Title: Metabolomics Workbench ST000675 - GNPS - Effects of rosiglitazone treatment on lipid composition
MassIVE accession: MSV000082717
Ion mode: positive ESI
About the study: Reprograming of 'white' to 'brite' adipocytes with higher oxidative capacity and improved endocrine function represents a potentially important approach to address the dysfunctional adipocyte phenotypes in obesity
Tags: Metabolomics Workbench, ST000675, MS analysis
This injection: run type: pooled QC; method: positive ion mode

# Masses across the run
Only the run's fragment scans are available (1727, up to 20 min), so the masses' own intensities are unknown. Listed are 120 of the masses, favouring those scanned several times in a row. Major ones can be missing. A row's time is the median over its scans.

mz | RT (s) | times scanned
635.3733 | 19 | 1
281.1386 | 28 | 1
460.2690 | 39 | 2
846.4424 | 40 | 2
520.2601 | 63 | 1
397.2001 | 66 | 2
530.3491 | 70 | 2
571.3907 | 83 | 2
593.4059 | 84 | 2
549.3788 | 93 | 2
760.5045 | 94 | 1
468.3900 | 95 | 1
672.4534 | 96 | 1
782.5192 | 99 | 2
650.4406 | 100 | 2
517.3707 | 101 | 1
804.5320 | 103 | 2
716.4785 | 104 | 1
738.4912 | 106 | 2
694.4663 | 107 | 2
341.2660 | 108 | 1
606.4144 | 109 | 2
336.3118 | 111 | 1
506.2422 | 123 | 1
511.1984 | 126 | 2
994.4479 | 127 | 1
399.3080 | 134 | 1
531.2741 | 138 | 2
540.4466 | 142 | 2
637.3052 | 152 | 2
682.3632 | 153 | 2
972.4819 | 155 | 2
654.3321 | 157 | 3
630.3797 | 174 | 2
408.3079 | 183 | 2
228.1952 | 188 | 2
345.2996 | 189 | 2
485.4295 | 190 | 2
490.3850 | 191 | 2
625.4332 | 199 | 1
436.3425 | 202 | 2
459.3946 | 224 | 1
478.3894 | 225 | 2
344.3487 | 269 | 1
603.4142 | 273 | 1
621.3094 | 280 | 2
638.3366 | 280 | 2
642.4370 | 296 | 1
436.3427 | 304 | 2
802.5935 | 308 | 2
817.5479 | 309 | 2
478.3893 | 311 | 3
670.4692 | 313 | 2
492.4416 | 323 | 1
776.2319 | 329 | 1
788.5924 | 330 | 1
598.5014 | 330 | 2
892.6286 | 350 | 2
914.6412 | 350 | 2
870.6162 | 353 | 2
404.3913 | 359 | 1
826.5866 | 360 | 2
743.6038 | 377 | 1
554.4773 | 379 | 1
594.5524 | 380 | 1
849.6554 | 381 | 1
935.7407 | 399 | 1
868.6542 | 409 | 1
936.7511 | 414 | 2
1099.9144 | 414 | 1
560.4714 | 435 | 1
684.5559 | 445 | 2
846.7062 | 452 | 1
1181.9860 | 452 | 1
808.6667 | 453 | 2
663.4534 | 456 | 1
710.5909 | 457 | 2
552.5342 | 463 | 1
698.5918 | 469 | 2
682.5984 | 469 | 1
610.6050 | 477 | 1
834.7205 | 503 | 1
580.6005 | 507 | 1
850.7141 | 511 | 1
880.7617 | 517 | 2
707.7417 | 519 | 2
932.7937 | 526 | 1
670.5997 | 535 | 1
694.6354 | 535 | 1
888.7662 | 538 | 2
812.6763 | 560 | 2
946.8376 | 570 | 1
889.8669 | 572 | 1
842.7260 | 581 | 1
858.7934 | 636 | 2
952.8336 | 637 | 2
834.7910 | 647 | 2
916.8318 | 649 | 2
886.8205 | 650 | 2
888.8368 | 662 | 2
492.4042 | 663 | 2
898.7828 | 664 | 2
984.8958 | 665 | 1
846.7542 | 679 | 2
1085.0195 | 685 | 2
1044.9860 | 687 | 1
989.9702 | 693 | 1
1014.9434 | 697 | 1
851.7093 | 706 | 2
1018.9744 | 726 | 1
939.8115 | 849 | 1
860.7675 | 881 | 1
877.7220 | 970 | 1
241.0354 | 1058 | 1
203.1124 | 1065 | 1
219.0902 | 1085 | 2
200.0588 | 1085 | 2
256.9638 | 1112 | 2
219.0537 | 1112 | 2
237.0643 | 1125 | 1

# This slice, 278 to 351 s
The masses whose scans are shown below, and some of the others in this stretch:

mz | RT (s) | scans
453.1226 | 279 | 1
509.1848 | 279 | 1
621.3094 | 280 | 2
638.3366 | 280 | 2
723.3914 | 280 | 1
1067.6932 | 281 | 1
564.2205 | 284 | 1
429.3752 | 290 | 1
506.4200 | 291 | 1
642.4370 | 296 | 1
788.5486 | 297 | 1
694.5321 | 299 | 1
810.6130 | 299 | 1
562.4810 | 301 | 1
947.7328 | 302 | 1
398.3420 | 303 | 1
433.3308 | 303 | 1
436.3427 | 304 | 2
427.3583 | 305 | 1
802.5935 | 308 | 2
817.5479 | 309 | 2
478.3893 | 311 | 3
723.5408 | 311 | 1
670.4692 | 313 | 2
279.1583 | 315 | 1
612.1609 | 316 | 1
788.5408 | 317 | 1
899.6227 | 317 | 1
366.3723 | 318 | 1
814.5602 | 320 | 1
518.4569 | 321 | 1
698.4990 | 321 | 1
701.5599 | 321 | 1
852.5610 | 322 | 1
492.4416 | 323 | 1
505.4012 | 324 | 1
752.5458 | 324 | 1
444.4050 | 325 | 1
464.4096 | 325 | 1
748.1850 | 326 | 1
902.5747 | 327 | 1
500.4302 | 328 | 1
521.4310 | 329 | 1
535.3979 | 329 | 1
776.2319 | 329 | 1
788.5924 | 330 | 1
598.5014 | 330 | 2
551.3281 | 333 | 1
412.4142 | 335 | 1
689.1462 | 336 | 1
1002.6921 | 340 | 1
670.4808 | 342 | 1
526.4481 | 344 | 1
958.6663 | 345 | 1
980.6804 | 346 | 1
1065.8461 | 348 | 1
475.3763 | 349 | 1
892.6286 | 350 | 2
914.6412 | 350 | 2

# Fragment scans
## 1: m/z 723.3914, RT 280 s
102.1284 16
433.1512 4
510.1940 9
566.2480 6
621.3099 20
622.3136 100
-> Best formula C39H47FN10O3 as [M+H]+; not identified further.
Fragment ions:
- 622.3136: C33H38N10O3+•
- 510.1940: C29H25FN5O3+
- 102.1284: C6H16N+

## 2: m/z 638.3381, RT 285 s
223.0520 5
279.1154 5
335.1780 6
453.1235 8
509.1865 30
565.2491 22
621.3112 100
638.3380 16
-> Best ion formula, uncertain: C33H54NO7P2+.
Candidates for C33H50O7P2 [M+NH4]+, with the chance of each:
- CC(C)(C)c1ccc(OP2OCC3(CO2)COP(=O)(Oc2ccc(C(C)(C)C)cc2C(C)(C)C)OC3)c(C(C)(C)C)c1, p=0.38
- something else, p=0.62
Fragment ions:
- 638.3380: C33H54NO7P2+ precursor
- 621.3112: C33H51O7P2+ (loss of NH3)
- 565.2491: C29H43O7P2+ (loss of C4H11N)
- 509.1865: C25H35O7P2+
- 453.1235: C21H27O7P2+
- 335.1780: C19H28O3P+
- 279.1154: C15H20O3P+
- 223.0520: C11H12O3P+

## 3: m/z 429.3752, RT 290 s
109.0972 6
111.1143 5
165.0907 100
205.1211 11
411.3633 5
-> Ranked ion formulas (unconfirmed): C29H49O2+ 0.69. Assuming C29H49O2+: peaks explained: 411.3633 C29H47O+, 165.0907 C10H13O2+.

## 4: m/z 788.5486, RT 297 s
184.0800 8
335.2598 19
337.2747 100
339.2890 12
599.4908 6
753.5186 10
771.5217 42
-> Likely formula C42H75O10P ([M+NH4]+, ion C42H79NO10P+).
Fragment ions:
- 771.5217: C42H76O10P+ (loss of NH3)
- 599.4908: C35H67O7+
- 339.2890: C21H39O3+
- 337.2747: C21H37O3+
- 335.2598: C21H35O3+

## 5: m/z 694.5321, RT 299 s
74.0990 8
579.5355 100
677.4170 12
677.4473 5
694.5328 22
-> Reads as inorganic or metal-containing ion.

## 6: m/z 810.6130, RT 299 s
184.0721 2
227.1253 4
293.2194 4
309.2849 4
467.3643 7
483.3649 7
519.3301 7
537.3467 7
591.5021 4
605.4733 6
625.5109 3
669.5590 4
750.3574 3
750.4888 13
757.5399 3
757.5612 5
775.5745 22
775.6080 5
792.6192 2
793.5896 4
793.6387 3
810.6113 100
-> Mass differences fit NH3 to 793.5896, H2O + NH3 to 775.5745.

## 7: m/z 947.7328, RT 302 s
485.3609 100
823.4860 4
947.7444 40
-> Best ion formula, uncertain: C58H100NaO8+. This ion alone may not settle the call.

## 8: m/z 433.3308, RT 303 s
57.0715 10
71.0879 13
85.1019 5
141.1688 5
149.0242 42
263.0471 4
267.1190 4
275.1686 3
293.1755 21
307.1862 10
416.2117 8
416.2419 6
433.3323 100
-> The ion is C27H45O4+.
Fragment ions:
- 433.3323: C27H45O4+ precursor
- 293.1755: C17H25O4+
- 149.0242: C8H5O3+
- 85.1019: C6H13+

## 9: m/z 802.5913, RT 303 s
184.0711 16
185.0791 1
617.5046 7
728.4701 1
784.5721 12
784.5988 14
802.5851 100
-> Best ion formula, uncertain: C44H83NO9P+. What was isolated is the M+2 isotope of that ion.

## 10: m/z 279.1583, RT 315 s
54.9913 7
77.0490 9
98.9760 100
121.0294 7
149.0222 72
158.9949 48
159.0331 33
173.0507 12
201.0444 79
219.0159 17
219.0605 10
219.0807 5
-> Likely calcium adduct ion: CaC10H27N2O4+.

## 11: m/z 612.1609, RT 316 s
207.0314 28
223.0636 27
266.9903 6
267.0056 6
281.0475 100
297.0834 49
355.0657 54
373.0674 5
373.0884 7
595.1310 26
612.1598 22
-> Reads as siloxane background ion.

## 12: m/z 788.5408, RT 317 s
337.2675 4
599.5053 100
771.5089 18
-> [M+NH4]+ of PG 36:4, C42H75O10P (rule-based lipid annotation). Sum composition; the individual chains are not resolved.
Fragment ions:
- 599.5053: C39H67O4+

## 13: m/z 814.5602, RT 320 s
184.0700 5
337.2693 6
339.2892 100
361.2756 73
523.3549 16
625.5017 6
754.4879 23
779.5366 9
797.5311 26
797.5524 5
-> Likely formula C44H77O10P ([M+NH4]+, ion C44H81NO10P+).
Fragment ions:
- 797.5311: C44H78O10P+ (loss of NH3)
- 625.5017: C37H69O7+
- 523.3549: C30H52O5P+
- 361.2756: C23H37O3+
- 339.2892: C21H39O3+

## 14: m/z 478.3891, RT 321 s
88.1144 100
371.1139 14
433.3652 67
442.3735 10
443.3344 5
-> Best ion formula, uncertain: C29H52NO4+. This scan alone may not settle the call.

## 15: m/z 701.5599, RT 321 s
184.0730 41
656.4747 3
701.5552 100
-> SM 34:2;O2, C39H77N2O6P, [M+H]+; sphingomyelin by its class-specific fragments.
Fragment ions:
- 701.5552: C39H78N2O6P+ precursor
- 184.0730: C5H15NO4P+

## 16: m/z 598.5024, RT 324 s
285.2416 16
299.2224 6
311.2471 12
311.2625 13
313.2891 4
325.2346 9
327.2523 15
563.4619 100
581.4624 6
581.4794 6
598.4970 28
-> Best ion formula, uncertain: C35H68NO6+. This scan alone may not settle the call.

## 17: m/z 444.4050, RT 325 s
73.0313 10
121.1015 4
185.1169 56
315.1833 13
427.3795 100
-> The ion is C26H54NO4+.
Fragment ions:
- 427.3795: C26H51O4+ (loss of NH3)
- 185.1169: C10H17O3+
- 121.1015: C9H13+

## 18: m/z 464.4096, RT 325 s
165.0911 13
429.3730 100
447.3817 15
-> The ion is C29H54NO3+.
Fragment ions:
- 447.3817: C29H51O3+ (loss of NH3)
- 429.3730: C29H49O2+ (loss of H2O + NH3)
- 165.0911: C10H13O2+

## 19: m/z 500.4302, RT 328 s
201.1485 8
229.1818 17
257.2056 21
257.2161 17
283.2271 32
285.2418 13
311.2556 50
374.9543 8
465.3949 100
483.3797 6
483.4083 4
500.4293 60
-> Best ion formula, uncertain: C29H58NO5+.
Fragment ions:
- 500.4293: C29H58NO5+ precursor
- 483.4083: C29H55O5+ (loss of NH3)
- 465.3949: C29H53O4+ (loss of H2O + NH3)
- 285.2418: C17H33O3+
- 283.2271: C17H31O3+
- 257.2161: C18H27N+•
- 229.1818: C13H25O3+
- 201.1485: C11H21O3+

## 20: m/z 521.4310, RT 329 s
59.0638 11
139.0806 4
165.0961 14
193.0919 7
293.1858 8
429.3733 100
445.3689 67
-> Ranked ion formulas (unconfirmed): C31H57N2O4+ 0.47.

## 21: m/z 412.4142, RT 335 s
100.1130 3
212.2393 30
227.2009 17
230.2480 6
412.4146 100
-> Likely formula C26H53NO2 ([M+H]+, ion C26H54NO2+).

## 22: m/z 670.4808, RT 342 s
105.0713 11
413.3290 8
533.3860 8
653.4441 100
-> Ranked ion formulas (unconfirmed): C37H69NO7P+ 0.46.

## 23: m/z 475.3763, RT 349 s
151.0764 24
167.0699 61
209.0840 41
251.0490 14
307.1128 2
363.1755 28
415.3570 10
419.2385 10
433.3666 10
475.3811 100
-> Tentatively Cc1c(C)c2c(c(C)c1OC(=O)O)CCC(C)(CCCC(C)CCCC(C)CCCC(C)C)O2 or a related isomer (C30H50O4, [M+H]+). Class: Prenol lipids.
Fragment ions:
- 475.3811: C30H51O4+ precursor
- 433.3666: C28H49O3+ (loss of C2H2O)
- 415.3570: C28H47O2+ (loss of C2H4O2)
- 167.0699: C9H11O3+
- 151.0764: C9H11O2+

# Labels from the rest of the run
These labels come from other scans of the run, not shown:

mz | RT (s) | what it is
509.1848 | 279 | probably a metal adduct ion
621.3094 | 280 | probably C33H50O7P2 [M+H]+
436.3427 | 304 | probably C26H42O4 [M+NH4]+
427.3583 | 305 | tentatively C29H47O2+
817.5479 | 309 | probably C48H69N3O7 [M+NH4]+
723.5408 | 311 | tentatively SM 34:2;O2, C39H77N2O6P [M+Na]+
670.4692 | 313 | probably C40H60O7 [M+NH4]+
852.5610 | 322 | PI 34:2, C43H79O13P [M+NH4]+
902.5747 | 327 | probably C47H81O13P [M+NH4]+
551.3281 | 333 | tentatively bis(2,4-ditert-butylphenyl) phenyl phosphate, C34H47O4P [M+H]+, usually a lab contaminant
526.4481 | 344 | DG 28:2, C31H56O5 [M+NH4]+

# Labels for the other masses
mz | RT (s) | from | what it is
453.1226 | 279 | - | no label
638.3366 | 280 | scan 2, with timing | probably [M+NH4]+ of the molecule that gives 621.3094 (C33H50O7P2)
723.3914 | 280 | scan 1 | probably C39H47FN10O3 [M+H]+
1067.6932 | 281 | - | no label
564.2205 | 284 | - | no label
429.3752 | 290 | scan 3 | no label
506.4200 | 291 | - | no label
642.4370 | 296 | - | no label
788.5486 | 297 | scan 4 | probably C42H75O10P [M+NH4]+
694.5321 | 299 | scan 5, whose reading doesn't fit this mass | no label
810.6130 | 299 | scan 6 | no label
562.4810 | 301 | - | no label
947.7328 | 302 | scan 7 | tentatively C58H100NaO8+
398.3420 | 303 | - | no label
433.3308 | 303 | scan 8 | C27H45O4+
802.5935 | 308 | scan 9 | perhaps an isotope peak of C44H83NO9P+
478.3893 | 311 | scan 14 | tentatively C29H52NO4+
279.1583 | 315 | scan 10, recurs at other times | probably a calcium adduct ion (perhaps background, or a peak's tail)
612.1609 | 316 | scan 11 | probably a siloxane background ion
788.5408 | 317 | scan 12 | PG 36:4 or its isomer BMP, C42H75O10P [M+NH4]+
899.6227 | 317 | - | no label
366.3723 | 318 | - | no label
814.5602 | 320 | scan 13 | probably C44H77O10P [M+NH4]+
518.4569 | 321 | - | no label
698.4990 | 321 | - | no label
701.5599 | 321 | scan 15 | SM 34:2;O2, C39H77N2O6P [M+H]+
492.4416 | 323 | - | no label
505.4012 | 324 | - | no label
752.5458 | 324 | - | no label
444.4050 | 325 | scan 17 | C26H54NO4+
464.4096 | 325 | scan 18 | C29H54NO3+
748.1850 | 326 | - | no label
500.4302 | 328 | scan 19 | tentatively C29H58NO5+
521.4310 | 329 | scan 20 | no label
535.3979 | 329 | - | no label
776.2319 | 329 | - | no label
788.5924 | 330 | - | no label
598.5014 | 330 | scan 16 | tentatively C35H68NO6+
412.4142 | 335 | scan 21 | probably C26H53NO2 [M+H]+
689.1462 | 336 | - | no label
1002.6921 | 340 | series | probably a PEG-type polymer or detergent, in a series 44.026 Da apart in neutral mass
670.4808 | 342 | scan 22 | no label
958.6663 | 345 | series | probably a PEG-type polymer or detergent, in a series 44.026 Da apart in neutral mass
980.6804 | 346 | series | probably a PEG-type polymer or detergent, in a series 44.026 Da apart in neutral mass
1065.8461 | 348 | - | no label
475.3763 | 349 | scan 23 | tentatively Cc1c(C)c2c(c(C)c1OC(=O)O)CCC(C)(CCCC(C)CCCC(C)CCCC(C)C)O2 or an isomer, C30H50O4 [M+H]+
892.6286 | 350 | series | probably a PEG-type polymer or detergent, in a series 44.026 Da apart in neutral mass
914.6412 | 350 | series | probably a PEG-type polymer or detergent, in a series 44.026 Da apart in neutral mass

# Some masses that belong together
- At 280 s, 2 masses probably come from one molecule, C33H50O7P2: 621.3094 [M+H]+ and 638.3366 [M+NH4]+.